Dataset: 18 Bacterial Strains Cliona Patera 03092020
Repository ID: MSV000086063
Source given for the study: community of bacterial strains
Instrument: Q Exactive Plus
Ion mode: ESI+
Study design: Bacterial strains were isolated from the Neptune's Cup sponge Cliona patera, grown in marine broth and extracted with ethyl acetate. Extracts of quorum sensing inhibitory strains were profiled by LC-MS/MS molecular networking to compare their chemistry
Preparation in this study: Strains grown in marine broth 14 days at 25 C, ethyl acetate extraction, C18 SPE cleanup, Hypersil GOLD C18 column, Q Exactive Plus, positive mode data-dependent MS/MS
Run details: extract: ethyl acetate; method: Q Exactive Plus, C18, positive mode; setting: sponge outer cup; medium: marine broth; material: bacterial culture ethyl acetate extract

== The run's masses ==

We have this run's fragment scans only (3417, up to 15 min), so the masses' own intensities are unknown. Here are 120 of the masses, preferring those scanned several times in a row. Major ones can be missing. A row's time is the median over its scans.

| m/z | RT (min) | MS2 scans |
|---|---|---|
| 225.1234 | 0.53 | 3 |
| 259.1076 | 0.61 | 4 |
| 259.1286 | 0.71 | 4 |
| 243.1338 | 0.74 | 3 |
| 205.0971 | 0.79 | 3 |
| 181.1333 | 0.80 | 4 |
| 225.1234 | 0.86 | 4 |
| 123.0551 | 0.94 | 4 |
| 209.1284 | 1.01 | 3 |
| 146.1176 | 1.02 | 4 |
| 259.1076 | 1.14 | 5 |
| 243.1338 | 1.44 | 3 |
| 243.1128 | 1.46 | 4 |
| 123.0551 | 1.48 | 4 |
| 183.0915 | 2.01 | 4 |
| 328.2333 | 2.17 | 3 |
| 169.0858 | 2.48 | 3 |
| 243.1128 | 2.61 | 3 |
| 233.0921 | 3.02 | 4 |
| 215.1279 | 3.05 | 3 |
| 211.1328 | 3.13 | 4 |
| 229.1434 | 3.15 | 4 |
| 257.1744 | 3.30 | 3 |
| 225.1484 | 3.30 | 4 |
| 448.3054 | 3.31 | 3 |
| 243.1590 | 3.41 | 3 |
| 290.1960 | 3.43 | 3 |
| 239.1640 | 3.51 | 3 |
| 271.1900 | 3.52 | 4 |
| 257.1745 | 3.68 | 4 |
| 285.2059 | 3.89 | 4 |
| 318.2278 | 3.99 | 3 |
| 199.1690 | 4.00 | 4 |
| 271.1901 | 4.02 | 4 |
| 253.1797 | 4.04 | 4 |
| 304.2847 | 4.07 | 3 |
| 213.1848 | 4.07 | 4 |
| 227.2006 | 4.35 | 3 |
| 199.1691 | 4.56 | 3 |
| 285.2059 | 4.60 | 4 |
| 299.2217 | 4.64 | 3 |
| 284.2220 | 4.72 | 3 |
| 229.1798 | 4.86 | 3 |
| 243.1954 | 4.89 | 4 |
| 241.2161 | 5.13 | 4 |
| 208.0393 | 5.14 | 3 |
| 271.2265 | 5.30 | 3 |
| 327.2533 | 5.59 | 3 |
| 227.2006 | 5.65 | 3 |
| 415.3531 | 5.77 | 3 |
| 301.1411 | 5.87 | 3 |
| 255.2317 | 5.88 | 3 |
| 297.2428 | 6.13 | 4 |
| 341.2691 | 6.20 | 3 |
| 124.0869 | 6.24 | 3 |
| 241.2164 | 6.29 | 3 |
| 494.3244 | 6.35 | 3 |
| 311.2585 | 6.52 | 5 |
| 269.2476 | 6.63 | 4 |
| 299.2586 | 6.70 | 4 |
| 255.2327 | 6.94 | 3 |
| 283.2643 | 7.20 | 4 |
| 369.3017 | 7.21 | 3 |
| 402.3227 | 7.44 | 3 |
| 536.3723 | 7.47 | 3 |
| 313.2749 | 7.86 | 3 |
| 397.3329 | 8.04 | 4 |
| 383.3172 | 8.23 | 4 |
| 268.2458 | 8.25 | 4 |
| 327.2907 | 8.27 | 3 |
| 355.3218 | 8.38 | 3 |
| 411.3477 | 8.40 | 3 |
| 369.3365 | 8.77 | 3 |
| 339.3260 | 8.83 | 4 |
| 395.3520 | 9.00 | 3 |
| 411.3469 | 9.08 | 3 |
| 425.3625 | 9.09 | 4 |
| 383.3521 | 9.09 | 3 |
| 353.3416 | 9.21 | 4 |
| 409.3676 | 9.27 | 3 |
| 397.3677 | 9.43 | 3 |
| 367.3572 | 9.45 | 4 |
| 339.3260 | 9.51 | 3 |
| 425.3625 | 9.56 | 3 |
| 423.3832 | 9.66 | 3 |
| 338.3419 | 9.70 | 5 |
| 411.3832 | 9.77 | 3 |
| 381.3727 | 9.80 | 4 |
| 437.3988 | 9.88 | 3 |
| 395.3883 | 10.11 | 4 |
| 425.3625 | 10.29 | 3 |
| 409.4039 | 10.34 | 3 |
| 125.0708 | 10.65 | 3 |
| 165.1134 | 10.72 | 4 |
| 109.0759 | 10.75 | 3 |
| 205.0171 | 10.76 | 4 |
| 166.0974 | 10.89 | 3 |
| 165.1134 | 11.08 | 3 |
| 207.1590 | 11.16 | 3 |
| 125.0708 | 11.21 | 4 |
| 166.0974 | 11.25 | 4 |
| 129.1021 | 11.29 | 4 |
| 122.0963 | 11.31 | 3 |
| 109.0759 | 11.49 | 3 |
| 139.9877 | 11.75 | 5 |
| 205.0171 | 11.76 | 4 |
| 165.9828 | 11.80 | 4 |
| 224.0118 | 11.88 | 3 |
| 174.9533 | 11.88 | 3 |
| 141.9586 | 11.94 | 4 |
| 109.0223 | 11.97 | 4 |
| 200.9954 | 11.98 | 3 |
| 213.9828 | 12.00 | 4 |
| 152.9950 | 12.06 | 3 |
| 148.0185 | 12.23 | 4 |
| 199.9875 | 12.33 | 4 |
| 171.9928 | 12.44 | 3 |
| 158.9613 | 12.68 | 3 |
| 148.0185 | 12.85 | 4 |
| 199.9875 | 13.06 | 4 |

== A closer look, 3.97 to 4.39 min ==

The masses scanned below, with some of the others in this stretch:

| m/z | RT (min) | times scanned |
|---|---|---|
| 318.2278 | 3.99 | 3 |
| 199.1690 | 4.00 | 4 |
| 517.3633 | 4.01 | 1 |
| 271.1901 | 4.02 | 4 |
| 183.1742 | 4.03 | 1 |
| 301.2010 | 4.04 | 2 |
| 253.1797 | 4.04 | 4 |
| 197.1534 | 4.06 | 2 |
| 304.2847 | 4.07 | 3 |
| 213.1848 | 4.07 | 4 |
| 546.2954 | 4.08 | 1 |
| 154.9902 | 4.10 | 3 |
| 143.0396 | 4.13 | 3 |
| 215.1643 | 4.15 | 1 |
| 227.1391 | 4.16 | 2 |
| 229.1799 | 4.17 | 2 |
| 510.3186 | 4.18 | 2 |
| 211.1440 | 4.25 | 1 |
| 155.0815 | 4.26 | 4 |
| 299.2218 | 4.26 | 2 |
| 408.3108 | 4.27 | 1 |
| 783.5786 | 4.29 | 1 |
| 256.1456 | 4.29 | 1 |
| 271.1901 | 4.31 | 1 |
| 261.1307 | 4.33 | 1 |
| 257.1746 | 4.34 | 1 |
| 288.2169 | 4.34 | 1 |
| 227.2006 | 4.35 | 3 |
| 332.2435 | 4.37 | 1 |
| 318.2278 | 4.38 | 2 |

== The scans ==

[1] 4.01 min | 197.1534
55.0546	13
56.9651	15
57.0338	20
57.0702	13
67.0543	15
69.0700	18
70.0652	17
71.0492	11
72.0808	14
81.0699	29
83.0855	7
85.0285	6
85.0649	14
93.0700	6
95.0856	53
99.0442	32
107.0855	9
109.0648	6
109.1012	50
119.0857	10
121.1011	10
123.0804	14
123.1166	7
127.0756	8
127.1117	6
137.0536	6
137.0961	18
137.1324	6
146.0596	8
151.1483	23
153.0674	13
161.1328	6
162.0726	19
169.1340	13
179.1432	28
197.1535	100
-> Mass differences fit H2O to 179.1432, 2 H2O to 161.1328, CH2O2 to 151.1483, C2H4O2 to 137.1324. By mass alone: 169.1340 C9H17N2O+, 151.1483 C11H19+, 137.1324 C10H17+, 123.1166 C9H15+, 121.1011 C9H13+, 109.1012 C8H13+, 107.0855 C8H11+, 95.0856 C7H11+, 93.0700 C7H9+, 85.0285 C4H5O2+, 83.0855 C6H11+, 81.0699 C6H9+, 69.0700 C5H9+, 67.0543 C5H7+, 57.0702 C4H9+, 57.0338 C3H5O+, 55.0546 C4H7+.

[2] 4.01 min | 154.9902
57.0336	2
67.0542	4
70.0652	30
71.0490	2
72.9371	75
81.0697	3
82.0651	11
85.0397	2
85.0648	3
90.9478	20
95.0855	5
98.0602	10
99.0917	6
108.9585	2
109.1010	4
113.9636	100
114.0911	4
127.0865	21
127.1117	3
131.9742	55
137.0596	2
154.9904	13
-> Reads as iron adduct ion (FeC4H7N2O+).

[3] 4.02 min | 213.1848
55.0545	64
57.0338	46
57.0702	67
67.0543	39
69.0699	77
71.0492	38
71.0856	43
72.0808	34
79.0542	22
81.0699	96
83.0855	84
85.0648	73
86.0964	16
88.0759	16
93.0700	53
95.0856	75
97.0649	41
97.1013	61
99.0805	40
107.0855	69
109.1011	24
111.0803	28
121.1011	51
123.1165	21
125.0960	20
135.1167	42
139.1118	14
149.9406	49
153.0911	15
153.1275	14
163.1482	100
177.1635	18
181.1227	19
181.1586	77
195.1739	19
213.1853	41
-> Mass differences fit H2O to 195.1739, CH4O to 181.1586, 2 H2O to 177.1635. By mass alone: 123.1165 C9H15+, 109.1011 C8H13+, 97.1013 C7H13+, 95.0856 C7H11+, 83.0855 C6H11+, 81.0699 C6H9+, 71.0856 C5H11+, 69.0699 C5H9+, 67.0543 C5H7+, 57.0702 C4H9+, 57.0338 C3H5O+, 55.0545 C4H7+.

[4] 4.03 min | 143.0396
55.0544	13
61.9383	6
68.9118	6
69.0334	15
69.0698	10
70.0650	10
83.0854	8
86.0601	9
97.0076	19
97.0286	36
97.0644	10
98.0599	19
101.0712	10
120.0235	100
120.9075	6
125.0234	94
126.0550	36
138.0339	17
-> By mass alone: 70.0650 C4H8N+, 69.0698 C5H9+.

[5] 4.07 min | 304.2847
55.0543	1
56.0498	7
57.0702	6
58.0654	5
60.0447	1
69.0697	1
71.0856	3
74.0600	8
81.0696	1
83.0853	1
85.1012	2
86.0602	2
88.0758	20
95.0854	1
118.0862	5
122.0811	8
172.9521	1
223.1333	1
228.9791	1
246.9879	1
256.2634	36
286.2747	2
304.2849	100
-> [M+H]+ of C17H37NO3; a weak lead is N,N-bis(2-hydroxyethyl)tridecan-1-amine oxide, CCCCCCCCCCCCC[N+]([O-])(CCO)CCO or something close to it. Class: Organonitrogen compounds.
Peaks:
m/z 56.0498 C3H6N+
m/z 57.0702 C4H9+
m/z 58.0654 C3H8N+
m/z 60.0447 C2H6NO+
m/z 71.0856 C5H11+
m/z 74.0600 C3H8NO+
m/z 85.1012 C6H13+
m/z 86.0602 C4H8NO+
m/z 88.0758 C4H10NO+
m/z 118.0862 C5H12NO2+ (C12H26O lost)
m/z 122.0811 C4H12NO3+ (C13H26 lost)
m/z 256.2634 C16H34NO+ (CH4O2 lost)
m/z 286.2747 C17H36NO2+ (H2O lost)
m/z 304.2849 precursor

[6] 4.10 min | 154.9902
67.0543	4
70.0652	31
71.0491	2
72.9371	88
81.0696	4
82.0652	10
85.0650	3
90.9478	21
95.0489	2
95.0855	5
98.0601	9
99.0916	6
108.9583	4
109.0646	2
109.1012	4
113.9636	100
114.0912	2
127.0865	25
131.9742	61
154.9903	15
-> Reads as iron adduct ion (FeC4H7N2O+).

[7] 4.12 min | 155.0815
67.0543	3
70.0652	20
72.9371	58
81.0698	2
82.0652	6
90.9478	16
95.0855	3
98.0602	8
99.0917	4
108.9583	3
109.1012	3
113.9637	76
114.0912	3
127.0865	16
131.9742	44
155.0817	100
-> The ion is C7H11N2O2+. Some main peaks are unassigned, so the spectrum may be mixed.

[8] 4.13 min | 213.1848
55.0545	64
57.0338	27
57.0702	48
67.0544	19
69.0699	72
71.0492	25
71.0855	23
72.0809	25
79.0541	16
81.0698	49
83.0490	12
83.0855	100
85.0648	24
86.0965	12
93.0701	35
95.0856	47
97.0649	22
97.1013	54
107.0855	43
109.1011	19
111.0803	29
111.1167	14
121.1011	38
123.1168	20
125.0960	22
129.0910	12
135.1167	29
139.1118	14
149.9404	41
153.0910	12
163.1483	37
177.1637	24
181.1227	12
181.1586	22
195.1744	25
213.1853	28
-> Mass differences fit H2O to 195.1744, CH4O to 181.1586, 2 H2O to 177.1637. By mass alone: 123.1168 C9H15+, 111.1167 C8H15+, 109.1011 C8H13+, 97.1013 C7H13+, 95.0856 C7H11+, 83.0855 C6H11+, 81.0698 C6H9+, 71.0855 C5H11+, 69.0699 C5H9+, 67.0544 C5H7+, 57.0702 C4H9+, 57.0338 C3H5O+, 55.0545 C4H7+.

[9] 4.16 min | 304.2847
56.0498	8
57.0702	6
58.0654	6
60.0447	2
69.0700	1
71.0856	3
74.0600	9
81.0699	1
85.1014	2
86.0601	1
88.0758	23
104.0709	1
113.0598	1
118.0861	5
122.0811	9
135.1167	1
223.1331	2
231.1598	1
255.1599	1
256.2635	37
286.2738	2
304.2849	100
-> [M+H]+ of C17H37NO3; a weak lead is N,N-bis(2-hydroxyethyl)tridecan-1-amine oxide, CCCCCCCCCCCCC[N+]([O-])(CCO)CCO or something close to it. Class: Organonitrogen compounds.
Peaks:
m/z 56.0498 C3H6N+
m/z 57.0702 C4H9+
m/z 58.0654 C3H8N+
m/z 60.0447 C2H6NO+
m/z 71.0856 C5H11+
m/z 74.0600 C3H8NO+
m/z 85.1014 C6H13+
m/z 88.0758 C4H10NO+
m/z 118.0861 C5H12NO2+ (C12H26O lost)
m/z 122.0811 C4H12NO3+ (C13H26 lost)
m/z 256.2635 C16H34NO+ (CH4O2 lost)
m/z 286.2738 C17H36NO2+ (H2O lost)
m/z 304.2849 precursor

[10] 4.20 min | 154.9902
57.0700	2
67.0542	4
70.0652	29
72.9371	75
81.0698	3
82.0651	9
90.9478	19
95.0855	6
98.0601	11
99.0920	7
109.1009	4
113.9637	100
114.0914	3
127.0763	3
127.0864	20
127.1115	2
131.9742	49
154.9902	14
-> Reads as iron adduct ion (FeC4H7N2O+).

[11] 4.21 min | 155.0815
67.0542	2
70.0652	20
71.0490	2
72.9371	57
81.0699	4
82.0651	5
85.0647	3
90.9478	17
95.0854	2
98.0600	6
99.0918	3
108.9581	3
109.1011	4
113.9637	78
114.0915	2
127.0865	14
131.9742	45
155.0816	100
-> The ion is C7H11N2O2+. Some main peaks are unassigned, so the spectrum may be mixed.

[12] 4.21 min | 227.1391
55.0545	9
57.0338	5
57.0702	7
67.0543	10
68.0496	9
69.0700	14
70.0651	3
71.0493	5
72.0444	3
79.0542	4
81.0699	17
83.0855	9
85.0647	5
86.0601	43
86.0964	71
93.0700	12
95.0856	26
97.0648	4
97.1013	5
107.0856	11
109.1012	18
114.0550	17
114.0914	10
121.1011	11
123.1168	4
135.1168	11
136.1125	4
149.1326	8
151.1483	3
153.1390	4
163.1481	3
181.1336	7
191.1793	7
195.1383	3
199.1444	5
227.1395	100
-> [M+H]+ of C11H18N2O3; a weak lead is cyclo(L-Leu-L-4-Hyp), CC(C)CC1NC(=O)C2CC(O)CN2C1=O or something close to it. Class: Carboxylic acids and derivatives.
Peaks:
m/z 55.0545 C4H7+ (C7H12N2O3 lost)
m/z 57.0338 C3H5O+ (C8H14N2O2 lost)
m/z 57.0702 C4H9+ (C7H10N2O3 lost)
m/z 67.0543 C5H7+ (C6H12N2O3 lost)
m/z 68.0496 C4H6N+ (C7H13NO3 lost)
m/z 69.0700 C5H9+ (C6H10N2O3 lost)
m/z 70.0651 C4H8N+ (C7H11NO3 lost)
m/z 71.0493 C4H7O+ (C7H12N2O2 lost)
m/z 79.0542 C6H7+ (C5H12N2O3 lost)
m/z 81.0699 C6H9+ (C5H10N2O3 lost)
m/z 83.0855 C6H11+ (C5H8N2O3 lost)
m/z 85.0647 C5H9O+ (C6H10N2O2 lost)
m/z 86.0601 C4H8NO+ (C7H11NO2 lost)
m/z 86.0964 C5H12N+ (C6H7NO3 lost)
m/z 93.0700 C7H9+ (C4H10N2O3 lost)
m/z 95.0856 C7H11+ (C4H8N2O3 lost)
m/z 97.0648 C6H9O+ (C5H10N2O2 lost)
m/z 97.1013 C7H13+ (C4H6N2O3 lost)
m/z 107.0856 C8H11+ (C3H8N2O3 lost)
m/z 109.1012 C8H13+ (C3H6N2O3 lost)
m/z 114.0550 C5H8NO2+ (C6H11NO lost)
m/z 114.0914 C6H12NO+ (C5H7NO2 lost)
m/z 121.1011 C9H13+ (C2H6N2O3 lost)
m/z 123.1168 C9H15+ (C2H4N2O3 lost)
m/z 135.1168 C10H15+ (CH4N2O3 lost)
m/z 136.1125 C9H14N+ (C2H5NO3 lost)
m/z 153.1390 C9H17N2+ (C2H2O3 lost)
m/z 181.1336 C10H17N2O+ (CH2O2 lost)
m/z 199.1444 C10H19N2O2+ (CO lost)
m/z 227.1395 precursor
Ranked candidates for C11H18N2O3 [M+H]+:
cyclo(L-Leu-L-4-Hyp), CC(C)CC1NC(=O)C2CC(O)CN2C1=O: 10%
CC(C)CC1NC(=O)C2C(O)CCN2C1=O: 6%
CCC(C)C1NC(=O)C2CC(O)CN2C1=O: 5%
CCC(C)C1NC(=O)C2C(O)CCN2C1=O: 5%
not listed: 74%

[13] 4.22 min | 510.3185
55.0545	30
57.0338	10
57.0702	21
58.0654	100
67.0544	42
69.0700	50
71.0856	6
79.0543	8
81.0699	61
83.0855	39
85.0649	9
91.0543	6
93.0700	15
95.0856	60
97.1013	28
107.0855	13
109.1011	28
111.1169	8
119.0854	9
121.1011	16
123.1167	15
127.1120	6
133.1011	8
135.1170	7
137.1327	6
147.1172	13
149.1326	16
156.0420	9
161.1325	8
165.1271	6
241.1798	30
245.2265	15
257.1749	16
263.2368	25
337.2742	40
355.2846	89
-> Ranked ion formulas (unconfirmed): C24H49NO8P+ 0.28. By mass alone: 161.1325 C12H17+, 149.1326 C11H17+, 147.1172 C11H15+, 137.1327 C10H17+, 135.1170 C10H15+, 133.1011 C10H13+, 127.1120 C8H15O+, 123.1167 C9H15+, 121.1011 C9H13+, 119.0854 C9H11+, 111.1169 C8H15+, 109.1011 C8H13+, 107.0855 C8H11+, 97.1013 C7H13+, 95.0856 C7H11+, 93.0700 C7H9+, 91.0543 C7H7+, 83.0855 C6H11+, 81.0699 C6H9+, 79.0543 C6H7+, 71.0856 C5H11+, 69.0700 C5H9+, 67.0544 C5H7+, 58.0654 C3H8N+, 57.0702 C4H9+, 57.0338 C3H5O+, 55.0545 C4H7+.

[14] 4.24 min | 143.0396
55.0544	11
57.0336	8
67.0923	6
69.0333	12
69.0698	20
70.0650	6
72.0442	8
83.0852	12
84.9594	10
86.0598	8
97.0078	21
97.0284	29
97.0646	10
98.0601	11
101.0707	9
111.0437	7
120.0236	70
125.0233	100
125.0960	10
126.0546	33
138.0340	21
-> By mass alone: 72.0442 C3H6NO+, 70.0650 C4H8N+, 69.0698 C5H9+.

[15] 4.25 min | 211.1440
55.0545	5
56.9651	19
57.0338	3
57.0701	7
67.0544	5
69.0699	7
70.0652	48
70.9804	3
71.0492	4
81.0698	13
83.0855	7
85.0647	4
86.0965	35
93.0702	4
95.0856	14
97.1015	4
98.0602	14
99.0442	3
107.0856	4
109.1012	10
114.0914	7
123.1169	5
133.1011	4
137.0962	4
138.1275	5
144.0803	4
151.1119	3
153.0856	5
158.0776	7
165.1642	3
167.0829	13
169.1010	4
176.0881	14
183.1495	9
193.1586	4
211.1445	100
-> Likely Cyclo(proline-leucine), CC(C)CC1NC(=O)C2CCCN2C1=O or a close isomer (C11H18N2O2, [M+H]+). Class: Carboxylic acids and derivatives.
Peaks:
m/z 55.0545 C4H7+ (C7H12N2O2 lost)
m/z 57.0338 C3H5O+ (C8H14N2O lost)
m/z 57.0701 C4H9+ (C7H10N2O2 lost)
m/z 67.0544 C5H7+ (C6H12N2O2 lost)
m/z 69.0699 C5H9+ (C6H10N2O2 lost)
m/z 70.0652 C4H8N+ (C7H11NO2 lost)
m/z 71.0492 C4H7O+ (C7H12N2O lost)
m/z 81.0698 C6H9+ (C5H10N2O2 lost)
m/z 83.0855 C6H11+ (C5H8N2O2 lost)
m/z 85.0647 C5H9O+ (C6H10N2O lost)
m/z 86.0965 C5H12N+ (C6H7NO2 lost)
m/z 93.0702 C7H9+ (C4H10N2O2 lost)
m/z 95.0856 C7H11+ (C4H8N2O2 lost)
m/z 97.1015 C7H13+ (C4H6N2O2 lost)
m/z 98.0602 C5H8NO+ (C6H11NO lost)
m/z 99.0442 C5H7O2+ (C6H12N2 lost)
m/z 107.0856 C8H11+ (C3H8N2O2 lost)
m/z 109.1012 C8H13+ (C3H6N2O2 lost)
m/z 114.0914 C6H12NO+ (C5H7NO lost)
m/z 123.1169 C9H15+ (C2H4N2O2 lost)
m/z 133.1011 C10H13+ (CH6N2O2 lost)
m/z 137.0962 C9H13O+ (C2H6N2O lost)
m/z 138.1275 C9H16N+ (C2H3NO2 lost)
m/z 144.0803 C10H10N+
m/z 151.1119 C10H15O+ (CH4N2O lost)
m/z 183.1495 C10H19N2O+ (CO lost)
m/z 211.1445 precursor
Ranked candidates for C11H18N2O2 [M+H]+:
Cyclo(proline-leucine), CC(C)CC1NC(=O)C2CCCN2C1=O: 48%
not listed: 52%

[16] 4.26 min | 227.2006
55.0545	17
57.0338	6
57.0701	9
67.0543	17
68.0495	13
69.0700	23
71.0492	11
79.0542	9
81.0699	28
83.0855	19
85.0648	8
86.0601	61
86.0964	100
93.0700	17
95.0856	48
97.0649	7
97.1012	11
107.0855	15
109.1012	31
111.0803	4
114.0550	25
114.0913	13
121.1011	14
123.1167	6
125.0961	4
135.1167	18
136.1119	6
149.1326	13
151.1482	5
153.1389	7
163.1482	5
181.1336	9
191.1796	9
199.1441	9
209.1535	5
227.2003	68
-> By mass alone: 153.1389 C9H17N2+, 151.1482 C11H19+, 123.1167 C9H15+, 109.1012 C8H13+, 97.1012 C7H13+, 95.0856 C7H11+, 83.0855 C6H11+, 81.0699 C6H9+, 69.0700 C5H9+, 67.0543 C5H7+, 57.0701 C4H9+, 57.0338 C3H5O+, 55.0545 C4H7+.

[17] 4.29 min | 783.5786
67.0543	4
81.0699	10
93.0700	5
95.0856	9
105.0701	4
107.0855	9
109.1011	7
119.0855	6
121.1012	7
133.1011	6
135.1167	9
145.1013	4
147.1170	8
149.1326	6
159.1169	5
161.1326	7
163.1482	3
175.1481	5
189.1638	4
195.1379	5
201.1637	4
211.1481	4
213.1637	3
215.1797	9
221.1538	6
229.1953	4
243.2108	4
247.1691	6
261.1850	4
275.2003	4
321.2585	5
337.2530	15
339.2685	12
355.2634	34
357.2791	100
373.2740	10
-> Ion formula probably C48H79O8+.
Peaks:
m/z 81.0699 C6H9+
m/z 93.0700 C7H9+
m/z 95.0856 C7H11+
m/z 105.0701 C8H9+
m/z 107.0855 C8H11+
m/z 109.1011 C8H13+
m/z 119.0855 C9H11+
m/z 121.1012 C9H13+
m/z 133.1011 C10H13+
m/z 135.1167 C10H15+
m/z 145.1013 C11H13+
m/z 147.1170 C11H15+
m/z 149.1326 C11H17+
m/z 159.1169 C12H15+
m/z 161.1326 C12H17+
m/z 175.1481 C13H19+
m/z 195.1379 C12H19O2+
m/z 215.1797 C16H23+
m/z 221.1538 C14H21O2+
m/z 229.1953 C17H25+
m/z 243.2108 C18H27+
m/z 247.1691 C16H23O2+
m/z 261.1850 C17H25O2+
m/z 321.2585 C24H33+
m/z 337.2530 C24H33O+
m/z 339.2685 C24H35O+
m/z 355.2634 C24H35O2+
m/z 357.2791 C24H37O2+
m/z 373.2740 C24H37O3+
Ranked candidates for C48H78O8 [M+H]+:
CC(CCC(=O)O)C1CCC2C3C(O)CC4CC(OC(=O)CCC(C)C5CCC6C7C(O)CC8CC(O)CCC8(C)C7CC(O)C56C)CCC4(C)C3CCC12C: 8%
CC(CCC(=O)OC1CCC2(C)C(C1)CC(O)C1C2CC(O)C2(C)C(C(C)CCC(=O)O)CCC12)C1CCC2C3CCC4CC(O)CCC4(C)C3CC(O)C12C: 3%
not listed: 89%

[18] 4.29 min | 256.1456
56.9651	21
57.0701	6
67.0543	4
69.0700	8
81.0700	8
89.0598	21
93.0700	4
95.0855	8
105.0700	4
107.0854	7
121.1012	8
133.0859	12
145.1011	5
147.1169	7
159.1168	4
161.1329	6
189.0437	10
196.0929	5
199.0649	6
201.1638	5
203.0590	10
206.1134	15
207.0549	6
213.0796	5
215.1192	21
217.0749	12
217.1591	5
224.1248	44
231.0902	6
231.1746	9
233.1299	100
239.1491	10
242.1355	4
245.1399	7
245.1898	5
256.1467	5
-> By mass alone: 161.1329 C12H17+, 147.1169 C11H15+, 121.1012 C9H13+, 107.0854 C8H11+, 95.0855 C7H11+, 81.0700 C6H9+, 69.0700 C5H9+, 57.0701 C4H9+.

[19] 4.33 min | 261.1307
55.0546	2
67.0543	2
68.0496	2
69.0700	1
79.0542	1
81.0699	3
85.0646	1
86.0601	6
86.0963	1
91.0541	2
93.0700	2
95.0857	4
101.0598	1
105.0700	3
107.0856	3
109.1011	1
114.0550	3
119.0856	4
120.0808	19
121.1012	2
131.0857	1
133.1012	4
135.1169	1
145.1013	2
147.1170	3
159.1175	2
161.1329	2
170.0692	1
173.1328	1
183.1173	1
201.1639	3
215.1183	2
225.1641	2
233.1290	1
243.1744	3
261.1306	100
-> By mass alone: 173.1328 C13H17+, 161.1329 C12H17+, 159.1175 C12H15+, 147.1170 C11H15+, 145.1013 C11H13+, 135.1169 C10H15+, 133.1012 C10H13+, 131.0857 C10H11+, 121.1012 C9H13+, 120.0808 C8H10N+, 119.0856 C9H11+, 114.0550 C5H8NO2+, 109.1011 C8H13+, 107.0856 C8H11+, 105.0700 C8H9+, 95.0857 C7H11+, 93.0700 C7H9+, 91.0541 C7H7+, 86.0963 C5H12N+, 86.0601 C4H8NO+, 81.0699 C6H9+, 79.0542 C6H7+, 69.0700 C5H9+, 68.0496 C4H6N+, 67.0543 C5H7+, 55.0546 C4H7+. Possible markers: 120.0808 (phenylalanine immonium).

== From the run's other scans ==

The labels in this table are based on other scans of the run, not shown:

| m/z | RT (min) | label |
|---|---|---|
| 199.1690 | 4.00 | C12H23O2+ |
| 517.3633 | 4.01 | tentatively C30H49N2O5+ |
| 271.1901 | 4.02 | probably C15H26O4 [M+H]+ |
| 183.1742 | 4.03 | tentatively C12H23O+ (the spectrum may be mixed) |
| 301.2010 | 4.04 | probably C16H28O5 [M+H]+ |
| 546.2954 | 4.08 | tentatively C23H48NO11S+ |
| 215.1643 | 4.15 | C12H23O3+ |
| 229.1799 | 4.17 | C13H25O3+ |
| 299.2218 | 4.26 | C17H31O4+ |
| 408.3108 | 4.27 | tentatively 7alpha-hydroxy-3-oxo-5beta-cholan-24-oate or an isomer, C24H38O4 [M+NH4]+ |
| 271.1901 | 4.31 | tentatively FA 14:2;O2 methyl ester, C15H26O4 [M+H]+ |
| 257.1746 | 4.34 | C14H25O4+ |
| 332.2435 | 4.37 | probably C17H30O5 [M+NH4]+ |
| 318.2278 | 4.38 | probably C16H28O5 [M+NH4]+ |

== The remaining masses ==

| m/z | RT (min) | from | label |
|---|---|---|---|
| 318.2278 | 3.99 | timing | probably [M+NH4]+ of the molecule that gives 301.2010 (C16H28O5) |
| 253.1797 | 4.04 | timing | probably [M+H-H2O]+ of the molecule that gives 271.1901 (C15H26O4) |
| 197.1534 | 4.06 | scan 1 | unlabelled |
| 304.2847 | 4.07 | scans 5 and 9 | tentatively N,N-bis(2-hydroxyethyl)tridecan-1-amine oxide or an isomer, C17H37NO3 [M+H]+, usually a lab contaminant |
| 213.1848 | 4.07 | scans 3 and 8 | unlabelled |
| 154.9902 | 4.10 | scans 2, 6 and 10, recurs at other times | probably an iron adduct ion (perhaps background, or a peak's tail) |
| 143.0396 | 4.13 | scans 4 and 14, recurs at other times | unlabelled (perhaps background, or a peak's tail) |
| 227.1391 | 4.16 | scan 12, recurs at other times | tentatively cyclo(L-Leu-L-4-Hyp) or an isomer, C11H18N2O3 [M+H]+ (perhaps background, or a peak's tail) |
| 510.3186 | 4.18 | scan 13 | unlabelled |
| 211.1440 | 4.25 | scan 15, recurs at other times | likely Cyclo(proline-leucine) or an isomer, C11H18N2O2 [M+H]+ (perhaps background, or a peak's tail) |
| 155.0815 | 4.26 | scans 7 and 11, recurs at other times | probably C7H11N2O2+ (the spectrum may be mixed) (perhaps background, or a peak's tail) |
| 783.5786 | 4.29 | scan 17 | tentatively C48H79O8+ |
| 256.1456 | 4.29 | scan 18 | unlabelled |
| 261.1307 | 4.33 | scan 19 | unlabelled |
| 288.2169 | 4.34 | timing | probably [M+NH4]+ of the molecule that gives 271.1901 (tentatively FA 14:2;O2 methyl ester) |
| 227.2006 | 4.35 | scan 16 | unlabelled |

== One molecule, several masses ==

- At 4.02 min, 2 masses probably come from one molecule, C15H26O4: 271.1901 [M+H]+ and 253.1797 [M+H-H2O]+.
- At 4.04 min, 2 masses probably come from one molecule, C16H28O5: 301.2010 [M+H]+ and 318.2278 [M+NH4]+.
- At 4.31 min, 2 masses probably come from one molecule, tentatively FA 14:2;O2 methyl ester (C15H26O4): 271.1901 [M+H]+ and 288.2169 [M+NH4]+.